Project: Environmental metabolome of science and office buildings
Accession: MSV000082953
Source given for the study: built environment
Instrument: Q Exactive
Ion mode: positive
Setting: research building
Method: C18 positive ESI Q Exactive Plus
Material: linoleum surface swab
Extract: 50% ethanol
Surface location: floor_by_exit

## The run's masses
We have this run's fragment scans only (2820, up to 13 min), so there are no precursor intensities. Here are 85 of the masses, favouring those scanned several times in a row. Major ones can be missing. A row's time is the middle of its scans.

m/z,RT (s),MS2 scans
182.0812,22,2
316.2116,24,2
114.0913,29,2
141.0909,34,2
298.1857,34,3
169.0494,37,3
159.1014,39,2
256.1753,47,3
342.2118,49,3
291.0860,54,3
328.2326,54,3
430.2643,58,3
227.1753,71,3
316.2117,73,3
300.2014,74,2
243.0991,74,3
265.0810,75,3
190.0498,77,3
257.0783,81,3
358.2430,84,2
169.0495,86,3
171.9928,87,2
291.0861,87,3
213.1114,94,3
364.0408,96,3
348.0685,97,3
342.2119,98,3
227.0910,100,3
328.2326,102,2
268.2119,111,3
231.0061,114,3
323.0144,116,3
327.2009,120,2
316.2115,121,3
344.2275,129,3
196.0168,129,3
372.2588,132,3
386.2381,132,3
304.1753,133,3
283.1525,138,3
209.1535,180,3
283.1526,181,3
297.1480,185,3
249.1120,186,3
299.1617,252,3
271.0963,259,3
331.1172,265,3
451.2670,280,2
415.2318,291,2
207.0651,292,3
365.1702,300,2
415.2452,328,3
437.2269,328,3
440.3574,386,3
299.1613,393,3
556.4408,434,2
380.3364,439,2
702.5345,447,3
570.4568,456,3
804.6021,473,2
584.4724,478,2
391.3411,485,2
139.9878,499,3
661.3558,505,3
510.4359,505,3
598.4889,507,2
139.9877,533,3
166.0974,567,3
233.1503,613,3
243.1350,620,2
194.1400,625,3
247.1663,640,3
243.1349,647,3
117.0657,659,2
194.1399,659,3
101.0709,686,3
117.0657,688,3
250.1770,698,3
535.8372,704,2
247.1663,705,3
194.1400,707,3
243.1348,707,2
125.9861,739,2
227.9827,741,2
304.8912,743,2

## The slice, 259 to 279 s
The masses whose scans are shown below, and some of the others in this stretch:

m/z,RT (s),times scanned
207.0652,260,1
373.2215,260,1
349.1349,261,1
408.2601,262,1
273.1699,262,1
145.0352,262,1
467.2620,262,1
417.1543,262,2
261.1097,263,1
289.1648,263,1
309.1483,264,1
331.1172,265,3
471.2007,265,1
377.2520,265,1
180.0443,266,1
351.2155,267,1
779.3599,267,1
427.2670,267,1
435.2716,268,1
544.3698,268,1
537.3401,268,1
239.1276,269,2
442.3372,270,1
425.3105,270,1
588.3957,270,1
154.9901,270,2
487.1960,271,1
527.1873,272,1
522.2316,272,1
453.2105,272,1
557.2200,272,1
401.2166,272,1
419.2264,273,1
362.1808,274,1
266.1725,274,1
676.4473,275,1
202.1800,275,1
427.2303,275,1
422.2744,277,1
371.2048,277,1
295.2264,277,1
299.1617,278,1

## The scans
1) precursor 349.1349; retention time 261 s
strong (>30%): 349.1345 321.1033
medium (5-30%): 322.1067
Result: Best ion formula, uncertain: C22H22O2P+. Confidence 0.69.
Fragment ions:
- m/z 321.1033 C20H18O2P+ loss of C2H4
- m/z 349.1345 precursor

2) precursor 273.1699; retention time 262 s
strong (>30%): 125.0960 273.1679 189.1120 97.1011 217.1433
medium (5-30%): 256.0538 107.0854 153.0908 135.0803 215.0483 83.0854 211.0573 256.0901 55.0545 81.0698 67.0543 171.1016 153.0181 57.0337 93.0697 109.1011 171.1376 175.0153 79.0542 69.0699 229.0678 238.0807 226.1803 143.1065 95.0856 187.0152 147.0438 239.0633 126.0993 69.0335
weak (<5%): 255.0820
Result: C14H25O5+; most likely C14H24O5 as [M+H]+. No structure assigned. Confidence 0.80.
Fragment ions:
- m/z 55.0545 C4H7+
- m/z 57.0337 C3H5O+
- m/z 67.0543 C5H7+
- m/z 69.0335 C4H5O+
- m/z 69.0699 C5H9+
- m/z 79.0542 C6H7+
- m/z 81.0698 C6H9+
- m/z 83.0854 C6H11+
- m/z 93.0697 C7H9+
- m/z 95.0856 C7H11+
- m/z 97.1011 C7H13+
- m/z 107.0854 C8H11+
- m/z 109.1011 C8H13+
- m/z 125.0960 C8H13O+
- m/z 135.0803 C9H11O+
- m/z 143.1065 C8H15O2+
- m/z 147.0438 C9H7O2+
- m/z 153.0908 C9H13O2+
- m/z 171.1016 C9H15O3+
- m/z 171.1376 C10H19O2+
- m/z 189.1120 C9H17O4+ loss of C5H8O
- m/z 217.1433 C11H21O4+ loss of C3H4O
- m/z 273.1679 precursor

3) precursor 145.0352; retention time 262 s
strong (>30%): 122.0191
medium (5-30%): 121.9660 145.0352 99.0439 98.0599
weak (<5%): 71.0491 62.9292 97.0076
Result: Fragments with one fitting formula: 99.0439 C5H7O2+.

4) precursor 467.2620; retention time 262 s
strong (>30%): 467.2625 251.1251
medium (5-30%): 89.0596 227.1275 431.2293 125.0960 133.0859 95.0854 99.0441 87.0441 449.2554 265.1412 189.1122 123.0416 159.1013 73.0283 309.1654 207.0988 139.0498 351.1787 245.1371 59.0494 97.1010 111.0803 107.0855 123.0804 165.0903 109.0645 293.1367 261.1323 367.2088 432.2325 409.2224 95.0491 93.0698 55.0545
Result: C23H40NaO8+; most likely C23H40O8 as [M+Na]+. No structure assigned. This scan alone may not settle the call. Confidence 0.86.
Fragment ions:
- m/z 55.0545 C4H7+
- m/z 59.0494 C3H7O+
- m/z 73.0283 C3H5O2+
- m/z 87.0441 C4H7O2+
- m/z 89.0596 C4H9O2+
- m/z 93.0698 C7H9+
- m/z 95.0491 C6H7O+
- m/z 95.0854 C7H11+
- m/z 97.1010 C7H13+
- m/z 99.0441 C5H7O2+
- m/z 107.0855 C8H11+
- m/z 109.0645 C7H9O+
- m/z 111.0803 C7H11O+
- m/z 123.0416 C5H8NaO2+
- m/z 123.0804 C8H11O+
- m/z 125.0960 C8H13O+
- m/z 133.0859 C6H13O3+
- m/z 159.1013 C8H15O3+
- m/z 165.0903 C10H13O2+
- m/z 189.1122 C9H17O4+
- m/z 207.0988 C10H16NaO3+
- m/z 227.1275 C12H19O4+
- m/z 245.1371 C12H21O5+
- m/z 251.1251 C12H20NaO4+
- m/z 261.1323 C12H21O6+
- m/z 265.1412 C13H22NaO4+
- m/z 293.1367 C14H22NaO5+
- m/z 351.1787 C17H28NaO6+
- m/z 367.2088 C18H32NaO6+
- m/z 467.2625 precursor

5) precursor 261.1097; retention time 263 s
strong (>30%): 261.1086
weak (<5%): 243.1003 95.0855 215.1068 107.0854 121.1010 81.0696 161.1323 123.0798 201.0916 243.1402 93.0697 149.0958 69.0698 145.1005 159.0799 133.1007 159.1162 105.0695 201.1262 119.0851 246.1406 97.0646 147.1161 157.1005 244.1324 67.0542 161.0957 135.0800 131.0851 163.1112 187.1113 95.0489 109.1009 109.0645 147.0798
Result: C13H18NaO4+; most likely C13H18O4 as [M+Na]+. No structure assigned. This scan alone may not settle the call. Confidence 0.86.
Fragment ions:
- m/z 67.0542 C5H7+
- m/z 69.0698 C5H9+
- m/z 81.0696 C6H9+
- m/z 93.0697 C7H9+
- m/z 95.0489 C6H7O+
- m/z 95.0855 C7H11+
- m/z 97.0646 C6H9O+
- m/z 105.0695 C8H9+
- m/z 107.0854 C8H11+
- m/z 109.0645 C7H9O+
- m/z 109.1009 C8H13+
- m/z 119.0851 C9H11+
- m/z 121.1010 C9H13+
- m/z 123.0798 C8H11O+
- m/z 131.0851 C10H11+
- m/z 133.1007 C10H13+
- m/z 135.0800 C9H11O+
- m/z 145.1005 C11H13+
- m/z 147.0798 C10H11O+
- m/z 147.1161 C11H15+
- m/z 149.0958 C10H13O+
- m/z 157.1005 C12H13+
- m/z 159.0799 C11H11O+
- m/z 159.1162 C12H15+
- m/z 161.0957 C11H13O+
- m/z 163.1112 C11H15O+ loss of C2H3NaO3
- m/z 187.1113 C13H15O+
- m/z 201.0916 C13H13O2+
- m/z 261.1086 precursor

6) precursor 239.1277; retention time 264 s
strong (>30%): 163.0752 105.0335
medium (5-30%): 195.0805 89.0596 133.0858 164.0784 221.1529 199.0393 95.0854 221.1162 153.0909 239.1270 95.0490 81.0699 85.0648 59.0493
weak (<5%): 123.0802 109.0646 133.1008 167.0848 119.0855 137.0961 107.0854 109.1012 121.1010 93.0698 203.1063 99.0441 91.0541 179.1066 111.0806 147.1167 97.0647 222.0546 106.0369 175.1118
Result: C13H19O4+; most likely C13H18O4 as [M+H]+. No structure assigned. Confidence 0.89. Class: Benzene and substituted derivatives.
Fragment ions:
- m/z 59.0493 C3H7O+
- m/z 81.0699 C6H9+
- m/z 85.0648 C5H9O+
- m/z 89.0596 C4H9O2+
- m/z 95.0490 C6H7O+
- m/z 95.0854 C7H11+
- m/z 105.0335 C7H5O+
- m/z 107.0854 C8H11+
- m/z 109.0646 C7H9O+
- m/z 119.0855 C9H11+
- m/z 123.0802 C8H11O+
- m/z 133.0858 C6H13O3+
- m/z 133.1008 C10H13+
- m/z 137.0961 C9H13O+
- m/z 153.0909 C9H13O2+ loss of C4H6O2
- m/z 163.0752 C10H11O2+ loss of C3H8O2
- m/z 167.0848 C13H11+
- m/z 221.1162 C13H17O3+ loss of H2O
- m/z 239.1270 precursor

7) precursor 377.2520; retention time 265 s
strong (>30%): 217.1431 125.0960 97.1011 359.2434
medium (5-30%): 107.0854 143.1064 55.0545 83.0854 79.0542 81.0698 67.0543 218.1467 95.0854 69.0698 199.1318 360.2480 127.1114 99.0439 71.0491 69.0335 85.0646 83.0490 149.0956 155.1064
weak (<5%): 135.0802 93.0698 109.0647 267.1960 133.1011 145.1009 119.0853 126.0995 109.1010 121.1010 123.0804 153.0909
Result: Best ion formula, uncertain: C19H37O7+.
Fragment ions:
- m/z 55.0545 C4H7+
- m/z 67.0543 C5H7+
- m/z 69.0335 C4H5O+
- m/z 69.0698 C5H9+
- m/z 71.0491 C4H7O+
- m/z 79.0542 C6H7+
- m/z 81.0698 C6H9+
- m/z 83.0490 C5H7O+
- m/z 83.0854 C6H11+
- m/z 85.0646 C5H9O+
- m/z 93.0698 C7H9+
- m/z 95.0854 C7H11+
- m/z 97.1011 C7H13+
- m/z 99.0439 C5H7O2+
- m/z 107.0854 C8H11+
- m/z 109.0647 C7H9O+
- m/z 109.1010 C8H13+
- m/z 119.0853 C9H11+
- m/z 121.1010 C9H13+
- m/z 123.0804 C8H11O+
- m/z 125.0960 C8H13O+
- m/z 127.1114 C8H15O+
- m/z 133.1011 C10H13+
- m/z 135.0802 C9H11O+
- m/z 143.1064 C8H15O2+
- m/z 145.1009 C11H13+
- m/z 149.0956 C10H13O+
- m/z 155.1064 C9H15O2+
- m/z 199.1318 C11H19O3+
- m/z 217.1431 C11H21O4+
- m/z 267.1960 C16H27O3+
- m/z 359.2434 C19H35O6+ loss of H2O

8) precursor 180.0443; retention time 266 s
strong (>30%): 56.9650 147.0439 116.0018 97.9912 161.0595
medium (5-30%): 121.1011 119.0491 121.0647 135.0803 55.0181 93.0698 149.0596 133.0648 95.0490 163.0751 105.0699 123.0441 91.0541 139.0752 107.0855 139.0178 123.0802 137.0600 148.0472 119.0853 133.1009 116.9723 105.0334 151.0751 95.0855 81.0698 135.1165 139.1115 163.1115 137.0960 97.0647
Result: Probably not a sample metabolite as such: calcium adduct ion, CaC6H10N3O+. This scan alone may not settle the call. Confidence 0.92.

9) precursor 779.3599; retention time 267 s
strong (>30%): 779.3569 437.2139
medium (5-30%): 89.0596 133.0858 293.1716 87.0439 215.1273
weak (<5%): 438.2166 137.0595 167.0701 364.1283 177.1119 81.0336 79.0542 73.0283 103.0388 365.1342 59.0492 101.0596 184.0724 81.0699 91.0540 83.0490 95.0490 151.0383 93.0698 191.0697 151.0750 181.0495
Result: Fragments with one fitting formula: 133.0858 C6H13O3+, 103.0388 C4H7O3+, 101.0596 C5H9O2+, 91.0540 C7H7+, 89.0596 C4H9O2+, 87.0439 C4H7O2+, 83.0490 C5H7O+, 81.0699 C6H9+, 81.0336 C5H5O+, 79.0542 C6H7+, 73.0283 C3H5O2+, 59.0492 C3H7O+. Commonly read as 133.0858 (polyethylene glycol unit), 89.0596 (polyethylene glycol unit), though other structures fit.

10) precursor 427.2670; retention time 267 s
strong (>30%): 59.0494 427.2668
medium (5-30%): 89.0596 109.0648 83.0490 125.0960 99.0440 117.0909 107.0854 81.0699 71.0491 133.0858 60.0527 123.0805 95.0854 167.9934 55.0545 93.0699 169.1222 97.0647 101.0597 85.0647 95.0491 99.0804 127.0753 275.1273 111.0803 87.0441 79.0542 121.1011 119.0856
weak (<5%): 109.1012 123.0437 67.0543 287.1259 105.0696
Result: Ranked ion formulas (unconfirmed): C23H39O7+ 0.28. Fragments with one fitting formula: 169.1222 C10H17O2+, 133.0858 C6H13O3+, 127.0753 C7H11O2+, 125.0960 C8H13O+, 123.0805 C8H11O+, 121.1011 C9H13+, 119.0856 C9H11+, 117.0909 C6H13O2+, 111.0803 C7H11O+, 109.0648 C7H9O+, 107.0854 C8H11+, 101.0597 C5H9O2+, 99.0804 C6H11O+, 99.0440 C5H7O2+, 97.0647 C6H9O+, 95.0854 C7H11+, 95.0491 C6H7O+, 93.0699 C7H9+, 89.0596 C4H9O2+, 87.0441 C4H7O2+, 85.0647 C5H9O+, 83.0490 C5H7O+, 81.0699 C6H9+, 79.0542 C6H7+, 71.0491 C4H7O+, 59.0494 C3H7O+, 55.0545 C4H7+. Commonly read as 89.0596 (polyethylene glycol unit), though other structures fit.

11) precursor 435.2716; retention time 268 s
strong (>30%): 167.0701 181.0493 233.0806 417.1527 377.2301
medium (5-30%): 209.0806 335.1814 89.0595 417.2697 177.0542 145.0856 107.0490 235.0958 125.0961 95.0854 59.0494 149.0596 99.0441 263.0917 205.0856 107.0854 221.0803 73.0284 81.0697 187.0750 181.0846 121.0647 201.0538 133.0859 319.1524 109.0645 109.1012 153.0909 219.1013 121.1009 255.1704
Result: Ranked ion formulas (unconfirmed): C23H40NaO6+ 0.14. Fragments with one fitting formula: 145.0856 C7H13O3+, 133.0859 C6H13O3+, 125.0961 C8H13O+, 121.1009 C9H13+, 121.0647 C8H9O+, 109.1012 C8H13+, 109.0645 C7H9O+, 107.0854 C8H11+, 107.0490 C7H7O+, 99.0441 C5H7O2+, 95.0854 C7H11+, 89.0595 C4H9O2+, 81.0697 C6H9+, 73.0284 C3H5O2+, 59.0494 C3H7O+. Commonly read as 89.0595 (polyethylene glycol unit), though other structures fit.

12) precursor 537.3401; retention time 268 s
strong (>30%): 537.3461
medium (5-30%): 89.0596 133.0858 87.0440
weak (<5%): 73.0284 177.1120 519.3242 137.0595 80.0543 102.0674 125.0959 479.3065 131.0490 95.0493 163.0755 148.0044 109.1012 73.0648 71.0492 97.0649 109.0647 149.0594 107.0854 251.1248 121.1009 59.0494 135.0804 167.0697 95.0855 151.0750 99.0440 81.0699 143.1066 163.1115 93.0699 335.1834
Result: Ranked ion formulas (unconfirmed): C30H49O8+ 0.23. Fragments with one fitting formula: 163.1115 C11H15O+, 143.1066 C8H15O2+, 135.0804 C9H11O+, 133.0858 C6H13O3+, 125.0959 C8H13O+, 121.1009 C9H13+, 109.1012 C8H13+, 109.0647 C7H9O+, 107.0854 C8H11+, 99.0440 C5H7O2+, 97.0649 C6H9O+, 95.0855 C7H11+, 95.0493 C6H7O+, 93.0699 C7H9+, 89.0596 C4H9O2+, 87.0440 C4H7O2+, 81.0699 C6H9+, 73.0648 C4H9O+, 73.0284 C3H5O2+, 71.0492 C4H7O+, 59.0494 C3H7O+. Commonly read as 133.0858 (polyethylene glycol unit), 89.0596 (polyethylene glycol unit), though other structures fit.

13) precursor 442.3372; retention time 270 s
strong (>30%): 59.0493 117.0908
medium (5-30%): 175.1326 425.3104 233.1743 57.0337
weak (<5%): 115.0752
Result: Likely PPG (7), CC(O)COC(C)COC(C)COC(C)COC(C)COC(C)COC(C)CO (C21H44O8, [M+NH4]+). Confidence 0.86. Class: Organooxygen compounds.
Structure candidates for C21H44O8 [M+NH4]+, most likely first:
- PPG (7), CC(O)COC(C)COC(C)COC(C)COC(C)COC(C)COC(C)CO: 0.86
- CC(O)COCC(C)OCC(C)OCC(C)OCC(C)OCC(C)OCC(C)O: 0.03
- none of these: 0.11
Fragment ions:
- m/z 57.0337 C3H5O+
- m/z 59.0493 C3H7O+
- m/z 117.0908 C6H13O2+
- m/z 175.1326 C9H19O3+
- m/z 233.1743 C12H25O4+
- m/z 425.3104 C21H45O8+ loss of NH3

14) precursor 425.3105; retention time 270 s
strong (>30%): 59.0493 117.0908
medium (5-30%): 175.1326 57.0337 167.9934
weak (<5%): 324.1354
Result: Comes out with scan 13, and the two masses fit one molecule, C21H44O8, as [M+NH4]+ there and [M+H]+ here. C21H44O8, seen as [M+H]+. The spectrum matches PPG (7), CC(O)COC(C)COC(C)COC(C)COC(C)COC(C)COC(C)CO (MSI level 2). Stereochemistry is not determined.
Fragment ions:
- m/z 57.0337 C3H5O+
- m/z 59.0493 C3H7O+
- m/z 117.0908 C6H13O2+
- m/z 175.1326 C9H19O3+

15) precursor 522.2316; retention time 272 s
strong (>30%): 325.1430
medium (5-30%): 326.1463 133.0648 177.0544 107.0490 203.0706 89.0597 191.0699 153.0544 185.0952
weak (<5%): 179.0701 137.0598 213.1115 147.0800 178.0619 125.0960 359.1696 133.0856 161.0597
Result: C26H36NO10+; most likely C26H32O10 as [M+NH4]+. No structure assigned. Confidence 0.87.
Structure candidates for C26H32O10 [M+NH4]+, most likely first:
- Myricatomentoside I, COc1c2ccc(c1OC1OC(CO)C(O)C(O)C1O)CCCCC(=O)CCc1ccc(O)c(c1)O2: 0.15
- COc1cc2ccc1Oc1cc(ccc1O)CCC(OC1OC(CO)C(O)C(O)C1O)CC(=O)CC2: 0.06
- none of these: 0.79
Fragment ions:
- m/z 89.0597 C4H9O2+
- m/z 107.0490 C7H7O+
- m/z 125.0960 C8H13O+
- m/z 133.0648 C9H9O+
- m/z 137.0598 C8H9O2+
- m/z 147.0800 C10H11O+
- m/z 153.0544 C8H9O3+
- m/z 177.0544 C10H9O3+
- m/z 179.0701 C10H11O3+
- m/z 185.0952 C13H13O+
- m/z 191.0699 C11H11O3+
- m/z 203.0706 C12H11O3+
- m/z 213.1115 C11H17O4+
- m/z 325.1430 C20H21O4+

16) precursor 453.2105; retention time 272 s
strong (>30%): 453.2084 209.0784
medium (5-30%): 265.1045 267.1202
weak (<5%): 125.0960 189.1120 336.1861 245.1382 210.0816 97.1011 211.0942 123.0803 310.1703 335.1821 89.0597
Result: C21H34NaO9+; most likely C21H34O9 as [M+Na]+. No structure assigned. Confidence 0.88.
Fragment ions:
- m/z 97.1011 C7H13+
- m/z 125.0960 C8H13O+
- m/z 189.1120 C9H17O4+
- m/z 209.0784 C9H14NaO4+
- m/z 211.0942 C9H16NaO4+
- m/z 245.1382 C12H21O5+
- m/z 265.1045 C12H18NaO5+
- m/z 267.1202 C12H20NaO5+
- m/z 453.2084 precursor

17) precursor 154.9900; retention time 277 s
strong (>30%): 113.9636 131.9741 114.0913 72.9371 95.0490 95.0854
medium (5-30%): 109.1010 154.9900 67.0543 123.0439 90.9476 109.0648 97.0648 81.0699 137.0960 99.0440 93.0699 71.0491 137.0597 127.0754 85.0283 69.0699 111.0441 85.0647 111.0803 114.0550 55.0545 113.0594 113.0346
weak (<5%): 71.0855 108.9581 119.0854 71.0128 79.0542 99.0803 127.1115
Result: Probably not a sample metabolite as such: iron adduct ion, FeC4H7N2O+. This scan alone may not settle the call. Confidence 0.93.

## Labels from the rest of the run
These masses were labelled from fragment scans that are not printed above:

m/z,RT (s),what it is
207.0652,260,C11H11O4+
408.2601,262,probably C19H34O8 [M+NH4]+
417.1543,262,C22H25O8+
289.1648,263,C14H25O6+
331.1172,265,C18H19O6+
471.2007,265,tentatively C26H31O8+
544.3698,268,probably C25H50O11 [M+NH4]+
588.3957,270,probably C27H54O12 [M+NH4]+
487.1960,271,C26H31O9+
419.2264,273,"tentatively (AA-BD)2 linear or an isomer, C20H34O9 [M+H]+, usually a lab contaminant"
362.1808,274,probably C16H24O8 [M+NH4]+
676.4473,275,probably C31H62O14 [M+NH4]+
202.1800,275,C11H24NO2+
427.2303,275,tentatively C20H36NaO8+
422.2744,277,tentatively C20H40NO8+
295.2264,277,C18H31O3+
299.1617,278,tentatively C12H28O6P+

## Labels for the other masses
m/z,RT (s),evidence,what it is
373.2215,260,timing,probably [M+H-H2O]+ of the molecule that gives 408.2601 (C19H34O8)
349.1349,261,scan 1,tentatively C22H22O2P+
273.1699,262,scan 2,probably C14H24O5 [M+H]+
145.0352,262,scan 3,unknown
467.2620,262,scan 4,probably C23H40O8 [M+Na]+
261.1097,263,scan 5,probably C13H18O4 [M+Na]+
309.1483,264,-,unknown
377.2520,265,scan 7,tentatively C19H37O7+
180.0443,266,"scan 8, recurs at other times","probably a calcium adduct ion (perhaps background, or a peak's tail)"
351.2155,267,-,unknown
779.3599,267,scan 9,unknown
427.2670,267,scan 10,unknown
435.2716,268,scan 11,unknown
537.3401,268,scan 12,unknown
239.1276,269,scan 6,probably C13H18O4 [M+H]+
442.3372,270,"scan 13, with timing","probably [M+NH4]+ of the molecule that gives 425.3105 (putatively PPG (7)), usually a lab contaminant"
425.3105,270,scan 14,"putatively PPG (7), C21H44O8 [M+H]+, usually a lab contaminant"
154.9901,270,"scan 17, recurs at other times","probably an iron adduct ion (perhaps background, or a peak's tail)"
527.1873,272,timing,probably [M+Na]+ of the molecule that gives 522.2316 (C26H32O10)
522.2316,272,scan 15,probably C26H32O10 [M+NH4]+
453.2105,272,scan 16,probably C21H34O9 [M+Na]+
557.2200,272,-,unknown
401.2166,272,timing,"probably [M+H-H2O]+ of the molecule that gives 419.2264 (tentatively (AA-BD)2 linear or an isomer), usually a lab contaminant"
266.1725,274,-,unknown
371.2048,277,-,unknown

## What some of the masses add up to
- At 262 s, 2 masses probably come from one molecule, C19H34O8: 408.2601 [M+NH4]+ and 373.2215 [M+H-H2O]+.
- At 270 s, 2 masses probably come from one molecule, putatively PPG (7) (C21H44O8), usually a lab contaminant: 425.3105 [M+H]+ and 442.3372 [M+NH4]+.
- At 272 s, 2 masses probably come from one molecule, C26H32O10: 522.2316 [M+NH4]+ and 527.1873 [M+Na]+.
- At 273 s, 2 masses probably come from one molecule, tentatively (AA-BD)2 linear or an isomer (C20H34O9), usually a lab contaminant: 419.2264 [M+H]+ and 401.2166 [M+H-H2O]+.